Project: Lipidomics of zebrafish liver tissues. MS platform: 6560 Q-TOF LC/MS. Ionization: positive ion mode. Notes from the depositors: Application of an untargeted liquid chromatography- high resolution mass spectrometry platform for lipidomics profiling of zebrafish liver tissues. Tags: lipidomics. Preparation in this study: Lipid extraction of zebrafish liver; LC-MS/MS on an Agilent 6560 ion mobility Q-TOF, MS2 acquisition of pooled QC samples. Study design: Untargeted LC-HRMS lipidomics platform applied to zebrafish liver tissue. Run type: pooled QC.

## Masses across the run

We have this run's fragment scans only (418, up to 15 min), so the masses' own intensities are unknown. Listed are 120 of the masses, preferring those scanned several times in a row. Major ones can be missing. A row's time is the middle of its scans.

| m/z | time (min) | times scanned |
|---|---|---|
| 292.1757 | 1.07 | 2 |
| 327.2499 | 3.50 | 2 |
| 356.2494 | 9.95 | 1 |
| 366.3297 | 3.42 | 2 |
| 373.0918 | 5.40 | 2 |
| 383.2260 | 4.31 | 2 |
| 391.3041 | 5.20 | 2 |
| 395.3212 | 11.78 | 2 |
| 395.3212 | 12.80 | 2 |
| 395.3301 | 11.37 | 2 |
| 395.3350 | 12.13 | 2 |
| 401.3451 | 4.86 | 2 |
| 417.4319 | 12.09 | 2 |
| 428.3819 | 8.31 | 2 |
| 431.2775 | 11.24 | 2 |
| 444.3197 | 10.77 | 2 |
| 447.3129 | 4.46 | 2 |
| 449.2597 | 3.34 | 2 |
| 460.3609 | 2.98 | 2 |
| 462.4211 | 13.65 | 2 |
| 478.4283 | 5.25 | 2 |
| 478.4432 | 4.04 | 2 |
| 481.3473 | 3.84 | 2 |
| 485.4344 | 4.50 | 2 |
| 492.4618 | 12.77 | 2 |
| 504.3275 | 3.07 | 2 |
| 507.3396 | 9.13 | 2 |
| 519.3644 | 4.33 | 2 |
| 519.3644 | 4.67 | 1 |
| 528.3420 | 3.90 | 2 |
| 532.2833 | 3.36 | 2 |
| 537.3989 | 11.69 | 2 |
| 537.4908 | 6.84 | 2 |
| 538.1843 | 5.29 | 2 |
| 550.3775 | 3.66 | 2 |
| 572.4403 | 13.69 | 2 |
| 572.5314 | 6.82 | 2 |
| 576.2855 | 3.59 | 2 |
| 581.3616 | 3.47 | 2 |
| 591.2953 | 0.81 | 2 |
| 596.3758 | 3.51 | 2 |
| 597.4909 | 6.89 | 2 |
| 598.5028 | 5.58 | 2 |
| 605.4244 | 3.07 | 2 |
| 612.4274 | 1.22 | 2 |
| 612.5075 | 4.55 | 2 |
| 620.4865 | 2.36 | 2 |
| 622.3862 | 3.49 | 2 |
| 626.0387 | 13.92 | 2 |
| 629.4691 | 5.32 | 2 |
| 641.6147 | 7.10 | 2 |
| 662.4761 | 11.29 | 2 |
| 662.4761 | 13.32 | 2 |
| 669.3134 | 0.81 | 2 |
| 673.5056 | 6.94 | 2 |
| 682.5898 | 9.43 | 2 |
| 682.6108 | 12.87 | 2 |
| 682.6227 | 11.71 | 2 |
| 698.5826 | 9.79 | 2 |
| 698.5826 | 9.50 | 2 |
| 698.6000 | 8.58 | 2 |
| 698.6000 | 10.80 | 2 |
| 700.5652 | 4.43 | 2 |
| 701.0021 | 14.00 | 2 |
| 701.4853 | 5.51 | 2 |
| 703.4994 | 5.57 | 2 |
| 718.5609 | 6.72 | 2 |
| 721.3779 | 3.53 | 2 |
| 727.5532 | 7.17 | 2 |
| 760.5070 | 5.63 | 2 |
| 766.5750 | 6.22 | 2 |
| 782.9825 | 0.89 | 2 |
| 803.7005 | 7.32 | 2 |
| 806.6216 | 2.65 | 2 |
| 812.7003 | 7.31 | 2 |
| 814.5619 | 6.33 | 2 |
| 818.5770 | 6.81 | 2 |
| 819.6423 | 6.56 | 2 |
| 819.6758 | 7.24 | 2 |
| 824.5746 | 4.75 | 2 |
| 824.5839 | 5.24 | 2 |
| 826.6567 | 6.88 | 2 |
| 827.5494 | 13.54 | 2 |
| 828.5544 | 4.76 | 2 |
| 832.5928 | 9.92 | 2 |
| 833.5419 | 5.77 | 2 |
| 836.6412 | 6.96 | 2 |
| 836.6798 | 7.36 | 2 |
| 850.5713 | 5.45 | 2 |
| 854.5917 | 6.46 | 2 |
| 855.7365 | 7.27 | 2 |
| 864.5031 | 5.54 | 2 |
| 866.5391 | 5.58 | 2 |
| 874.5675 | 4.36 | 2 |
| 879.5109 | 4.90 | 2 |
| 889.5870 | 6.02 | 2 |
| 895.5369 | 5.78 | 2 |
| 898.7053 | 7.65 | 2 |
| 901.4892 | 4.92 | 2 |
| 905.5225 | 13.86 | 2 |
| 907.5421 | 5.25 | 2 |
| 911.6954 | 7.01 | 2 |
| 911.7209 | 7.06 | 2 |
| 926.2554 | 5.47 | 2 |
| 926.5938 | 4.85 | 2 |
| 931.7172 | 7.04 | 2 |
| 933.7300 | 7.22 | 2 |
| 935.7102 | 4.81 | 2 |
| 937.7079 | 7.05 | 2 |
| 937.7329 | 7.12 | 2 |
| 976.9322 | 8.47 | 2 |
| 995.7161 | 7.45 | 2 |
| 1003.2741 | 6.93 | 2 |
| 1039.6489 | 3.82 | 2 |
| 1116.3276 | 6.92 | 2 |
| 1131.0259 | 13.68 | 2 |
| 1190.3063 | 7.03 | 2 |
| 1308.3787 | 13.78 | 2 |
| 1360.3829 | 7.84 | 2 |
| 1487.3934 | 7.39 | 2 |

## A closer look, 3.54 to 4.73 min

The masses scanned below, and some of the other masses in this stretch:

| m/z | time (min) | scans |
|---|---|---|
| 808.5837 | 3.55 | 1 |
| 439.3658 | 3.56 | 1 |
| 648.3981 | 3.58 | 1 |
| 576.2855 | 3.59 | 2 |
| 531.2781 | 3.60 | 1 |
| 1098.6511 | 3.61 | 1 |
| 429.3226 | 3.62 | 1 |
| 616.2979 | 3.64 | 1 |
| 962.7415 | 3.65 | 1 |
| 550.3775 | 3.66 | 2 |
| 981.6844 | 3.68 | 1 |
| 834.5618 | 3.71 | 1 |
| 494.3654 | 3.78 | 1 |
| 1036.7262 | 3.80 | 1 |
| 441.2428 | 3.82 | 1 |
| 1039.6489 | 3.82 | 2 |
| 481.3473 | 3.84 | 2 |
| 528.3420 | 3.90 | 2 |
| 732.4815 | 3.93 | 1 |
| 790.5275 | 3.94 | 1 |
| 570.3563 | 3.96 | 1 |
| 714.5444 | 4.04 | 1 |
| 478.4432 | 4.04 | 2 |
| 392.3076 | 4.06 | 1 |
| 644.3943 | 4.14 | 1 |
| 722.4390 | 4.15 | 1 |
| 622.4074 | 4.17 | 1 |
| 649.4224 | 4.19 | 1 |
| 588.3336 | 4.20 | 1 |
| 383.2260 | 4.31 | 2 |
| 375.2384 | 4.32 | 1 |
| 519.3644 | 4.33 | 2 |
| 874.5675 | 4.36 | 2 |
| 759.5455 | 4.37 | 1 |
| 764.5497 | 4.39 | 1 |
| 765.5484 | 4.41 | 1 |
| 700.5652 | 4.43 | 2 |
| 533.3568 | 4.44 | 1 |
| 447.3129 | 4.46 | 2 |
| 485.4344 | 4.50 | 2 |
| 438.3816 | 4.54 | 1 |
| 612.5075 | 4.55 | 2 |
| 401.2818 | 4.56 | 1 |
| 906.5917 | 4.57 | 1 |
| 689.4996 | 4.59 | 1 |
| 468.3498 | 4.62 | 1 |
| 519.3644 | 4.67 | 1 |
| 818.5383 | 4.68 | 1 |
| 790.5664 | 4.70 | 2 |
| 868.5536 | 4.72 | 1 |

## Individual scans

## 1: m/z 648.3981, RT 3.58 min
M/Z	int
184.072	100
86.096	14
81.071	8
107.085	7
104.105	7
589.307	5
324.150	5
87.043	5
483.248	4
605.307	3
By mass alone: 107.085 C8H11+, 86.096 C5H12N+.

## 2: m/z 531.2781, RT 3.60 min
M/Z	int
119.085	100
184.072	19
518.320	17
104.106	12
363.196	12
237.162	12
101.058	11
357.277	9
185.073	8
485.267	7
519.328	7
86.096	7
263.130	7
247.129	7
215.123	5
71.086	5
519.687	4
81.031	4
By mass alone: 119.085 C9H11+, 86.096 C5H12N+, 71.086 C5H11+.

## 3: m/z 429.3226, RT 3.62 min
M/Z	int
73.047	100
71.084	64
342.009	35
Best ion formula, uncertain: C22H46NaO6+. This ion alone may not settle the call.

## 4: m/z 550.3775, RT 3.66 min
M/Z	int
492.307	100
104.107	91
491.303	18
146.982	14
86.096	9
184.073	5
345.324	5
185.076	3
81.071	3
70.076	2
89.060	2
By mass alone: 104.107 C5H14NO+, 86.096 C5H12N+.

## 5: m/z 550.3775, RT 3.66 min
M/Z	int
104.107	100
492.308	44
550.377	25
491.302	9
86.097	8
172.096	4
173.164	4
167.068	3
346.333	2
By mass alone: 104.107 C5H14NO+, 86.097 C5H12N+.

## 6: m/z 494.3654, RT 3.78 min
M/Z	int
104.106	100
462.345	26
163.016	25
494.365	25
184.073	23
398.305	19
Probably LPC O-17:1, C25H52NO6P, as [M+H]+.
Fragment ions:
  104.106 C5H14NO+
  163.016 C5H8O4P+
  184.073 C5H15NO4P+
  494.365 C25H53NO6P+ (precursor)

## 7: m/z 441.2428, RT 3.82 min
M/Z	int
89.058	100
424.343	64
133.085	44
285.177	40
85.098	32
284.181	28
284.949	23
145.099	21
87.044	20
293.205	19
Best ion formula, uncertain: C25H38KO4+. This ion alone may not settle the call.

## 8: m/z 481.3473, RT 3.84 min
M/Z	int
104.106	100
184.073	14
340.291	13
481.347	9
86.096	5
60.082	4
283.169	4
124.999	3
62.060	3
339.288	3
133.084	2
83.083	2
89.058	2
By mass alone: 104.106 C5H14NO+, 86.096 C5H12N+.

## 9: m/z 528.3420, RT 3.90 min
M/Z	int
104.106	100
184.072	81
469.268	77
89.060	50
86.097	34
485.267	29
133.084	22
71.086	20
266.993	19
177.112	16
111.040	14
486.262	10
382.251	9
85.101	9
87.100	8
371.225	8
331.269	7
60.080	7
By mass alone: 104.106 C5H14NO+, 89.060 C4H9O2+, 86.097 C5H12N+, 85.101 C6H13+, 71.086 C5H11+, 60.080 C3H10N+.

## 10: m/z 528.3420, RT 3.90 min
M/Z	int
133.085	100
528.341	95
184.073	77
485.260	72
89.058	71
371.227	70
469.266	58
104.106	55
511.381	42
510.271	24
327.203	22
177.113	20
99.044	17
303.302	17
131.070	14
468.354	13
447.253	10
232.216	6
Losses from the precursor: C3H9N to 469.266. By mass alone: 99.044 C5H7O2+.

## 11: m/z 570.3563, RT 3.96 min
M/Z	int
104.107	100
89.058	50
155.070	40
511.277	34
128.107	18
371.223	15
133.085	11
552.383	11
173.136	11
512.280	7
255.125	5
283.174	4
Ion C28H54NNaO7P+, likely [M+Na]+ of C28H54NO7P; structure open. Class: Glycerophospholipids. This scan alone may not settle the call.
Fragment ions:
  104.107 C5H14NO+
  128.107 C7H14NO+
  155.070 C8H11O3+
  371.223 C19H34NO4P+•
  511.277 C25H45NaO7P+

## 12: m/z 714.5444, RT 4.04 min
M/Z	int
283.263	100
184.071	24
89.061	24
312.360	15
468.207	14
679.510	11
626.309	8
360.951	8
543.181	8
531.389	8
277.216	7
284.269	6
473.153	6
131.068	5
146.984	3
Tentatively CCCCCCCCCCCCCCCC(=O)OCCOCCOCCOCCOCCOCCOCCOCCOCCOCCO or a related isomer (C36H72O12, [M+NH4]+). Class: Fatty Acyls. This scan alone may not settle the call.
Fragment ions:
  277.216 C18H29O2+
  283.263 C18H35O2+

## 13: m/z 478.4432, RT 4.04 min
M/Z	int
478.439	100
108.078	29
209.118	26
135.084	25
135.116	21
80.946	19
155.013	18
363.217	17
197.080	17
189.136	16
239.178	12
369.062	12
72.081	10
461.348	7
By mass alone: 135.116 C10H15+, 72.081 C4H10N+.

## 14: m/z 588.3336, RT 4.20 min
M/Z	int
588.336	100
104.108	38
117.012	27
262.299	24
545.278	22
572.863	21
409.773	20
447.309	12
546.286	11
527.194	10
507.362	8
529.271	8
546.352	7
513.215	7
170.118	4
Losses from the precursor: C2H8NO4P to 447.309. By mass alone: 170.118 C9H16NO2+, 104.108 C5H14NO+.

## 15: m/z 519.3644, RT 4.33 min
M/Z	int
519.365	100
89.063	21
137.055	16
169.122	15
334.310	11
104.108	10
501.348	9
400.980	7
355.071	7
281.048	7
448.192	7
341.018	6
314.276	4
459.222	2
Losses from the precursor: H2O to 501.348. By mass alone: 104.108 C5H14NO+.

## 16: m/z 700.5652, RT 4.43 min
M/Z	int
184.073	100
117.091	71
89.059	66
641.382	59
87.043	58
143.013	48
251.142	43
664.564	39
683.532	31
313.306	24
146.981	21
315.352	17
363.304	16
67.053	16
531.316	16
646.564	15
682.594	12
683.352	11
Losses from the precursor: NH3 to 683.532. By mass alone: 89.059 C4H9O2+, 87.043 C4H7O2+.

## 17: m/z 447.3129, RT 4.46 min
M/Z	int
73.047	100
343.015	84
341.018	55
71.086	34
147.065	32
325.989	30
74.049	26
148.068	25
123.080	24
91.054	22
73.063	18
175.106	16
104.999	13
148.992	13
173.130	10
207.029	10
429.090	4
Best ion formula, uncertain: C25H44NaO5+. This ion alone may not settle the call. Much of the strong signal is not assigned to this ion.

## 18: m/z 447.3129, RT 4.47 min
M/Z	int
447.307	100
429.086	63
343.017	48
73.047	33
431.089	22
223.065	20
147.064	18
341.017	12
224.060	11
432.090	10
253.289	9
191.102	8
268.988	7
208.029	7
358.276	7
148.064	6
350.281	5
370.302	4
Best ion formula, uncertain: C25H44NaO5+. This ion alone may not settle the call. Much of the strong signal is not assigned to this ion.

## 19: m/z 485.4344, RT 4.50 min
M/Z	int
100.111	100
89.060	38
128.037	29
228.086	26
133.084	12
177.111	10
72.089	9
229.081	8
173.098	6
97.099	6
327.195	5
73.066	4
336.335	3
By mass alone: 100.111 C6H14N+, 89.060 C4H9O2+.

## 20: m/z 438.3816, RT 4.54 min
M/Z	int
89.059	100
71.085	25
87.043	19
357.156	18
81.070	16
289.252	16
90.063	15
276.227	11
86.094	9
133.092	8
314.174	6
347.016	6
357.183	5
By mass alone: 89.059 C4H9O2+, 87.043 C4H7O2+, 81.070 C6H9+, 71.085 C5H11+.

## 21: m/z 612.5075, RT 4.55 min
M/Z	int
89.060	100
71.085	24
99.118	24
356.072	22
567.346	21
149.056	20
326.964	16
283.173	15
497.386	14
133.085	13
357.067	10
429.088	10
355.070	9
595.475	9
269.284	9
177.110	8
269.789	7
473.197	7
[M+NH4]+ of C32H66O9; probably CCCCCCCCCCCCCCCCOCCOCCOCCOCCOCCOCCOCCOCCO or a near isomer.
Fragment ions:
  71.085 C5H11+
  99.118 C7H15+
  269.284 C18H37O+
  595.475 C32H67O9+

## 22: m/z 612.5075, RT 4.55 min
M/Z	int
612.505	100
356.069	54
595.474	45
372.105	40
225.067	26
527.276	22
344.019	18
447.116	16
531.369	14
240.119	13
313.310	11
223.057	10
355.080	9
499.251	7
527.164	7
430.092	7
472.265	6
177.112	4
Best ion formula, uncertain: C32H70NO9+. This scan alone may not settle the call.

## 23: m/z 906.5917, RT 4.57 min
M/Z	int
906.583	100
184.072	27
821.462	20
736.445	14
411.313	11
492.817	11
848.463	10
Best ion formula, uncertain: C50H85NO11P+.

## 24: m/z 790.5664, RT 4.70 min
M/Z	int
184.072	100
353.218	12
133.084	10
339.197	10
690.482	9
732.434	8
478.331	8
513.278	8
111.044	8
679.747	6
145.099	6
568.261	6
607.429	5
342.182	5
Best ion formula, uncertain: C42H81NO10P+.
Fragment ions:
  111.044 C6H7O2+
  184.072 C5H15NO4P+
  339.197 C22H27O3+
  342.182 C17H29NO4P+
  478.331 C24H49NO6P+

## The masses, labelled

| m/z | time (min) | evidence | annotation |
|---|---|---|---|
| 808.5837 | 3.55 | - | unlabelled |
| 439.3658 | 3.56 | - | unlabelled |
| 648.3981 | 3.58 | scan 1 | unlabelled |
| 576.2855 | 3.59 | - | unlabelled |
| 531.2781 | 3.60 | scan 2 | unlabelled |
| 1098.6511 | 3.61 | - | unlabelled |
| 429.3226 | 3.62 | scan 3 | tentatively C22H46NaO6+ |
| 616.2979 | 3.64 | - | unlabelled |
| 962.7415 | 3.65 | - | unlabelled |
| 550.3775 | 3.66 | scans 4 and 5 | unlabelled |
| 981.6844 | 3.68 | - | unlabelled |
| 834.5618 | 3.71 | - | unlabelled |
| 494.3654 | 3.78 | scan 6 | likely LPC O-17:1, C25H52NO6P [M+H]+ |
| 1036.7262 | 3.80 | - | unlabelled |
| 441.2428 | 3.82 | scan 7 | tentatively C25H38KO4+ |
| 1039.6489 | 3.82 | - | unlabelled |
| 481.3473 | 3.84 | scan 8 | unlabelled |
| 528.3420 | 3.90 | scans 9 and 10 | unlabelled |
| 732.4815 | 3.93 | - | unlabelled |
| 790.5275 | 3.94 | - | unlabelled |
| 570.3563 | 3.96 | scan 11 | probably C28H54NO7P [M+Na]+ |
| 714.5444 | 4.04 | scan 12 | tentatively CCCCCCCCCCCCCCCC(=O)OCCOCCOCCOCCOCCOCCOCCOCCOCCOCCO or an isomer, C36H72O12 [M+NH4]+, usually a lab contaminant |
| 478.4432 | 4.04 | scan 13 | unlabelled |
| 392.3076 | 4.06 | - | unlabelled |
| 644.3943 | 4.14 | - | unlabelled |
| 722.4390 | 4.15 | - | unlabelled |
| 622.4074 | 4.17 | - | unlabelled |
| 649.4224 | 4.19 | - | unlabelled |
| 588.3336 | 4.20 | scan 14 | unlabelled |
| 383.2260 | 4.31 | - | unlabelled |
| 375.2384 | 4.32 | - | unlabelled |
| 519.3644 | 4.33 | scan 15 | unlabelled |
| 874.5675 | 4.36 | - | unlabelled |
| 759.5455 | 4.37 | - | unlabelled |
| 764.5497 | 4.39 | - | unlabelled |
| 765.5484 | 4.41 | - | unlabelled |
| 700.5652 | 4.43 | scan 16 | unlabelled |
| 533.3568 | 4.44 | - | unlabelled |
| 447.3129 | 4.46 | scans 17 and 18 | tentatively C25H44NaO5+ (the spectrum may be mixed) |
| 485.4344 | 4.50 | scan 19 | unlabelled |
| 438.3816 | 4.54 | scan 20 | unlabelled |
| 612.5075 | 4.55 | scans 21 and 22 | likely CCCCCCCCCCCCCCCCOCCOCCOCCOCCOCCOCCOCCOCCO or an isomer, C32H66O9 [M+NH4]+, usually a lab contaminant |
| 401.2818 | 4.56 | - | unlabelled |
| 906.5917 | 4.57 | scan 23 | tentatively C50H85NO11P+ |
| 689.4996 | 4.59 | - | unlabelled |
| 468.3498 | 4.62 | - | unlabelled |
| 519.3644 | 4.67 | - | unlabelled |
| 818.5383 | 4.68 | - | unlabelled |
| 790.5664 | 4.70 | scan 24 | tentatively C42H81NO10P+ |
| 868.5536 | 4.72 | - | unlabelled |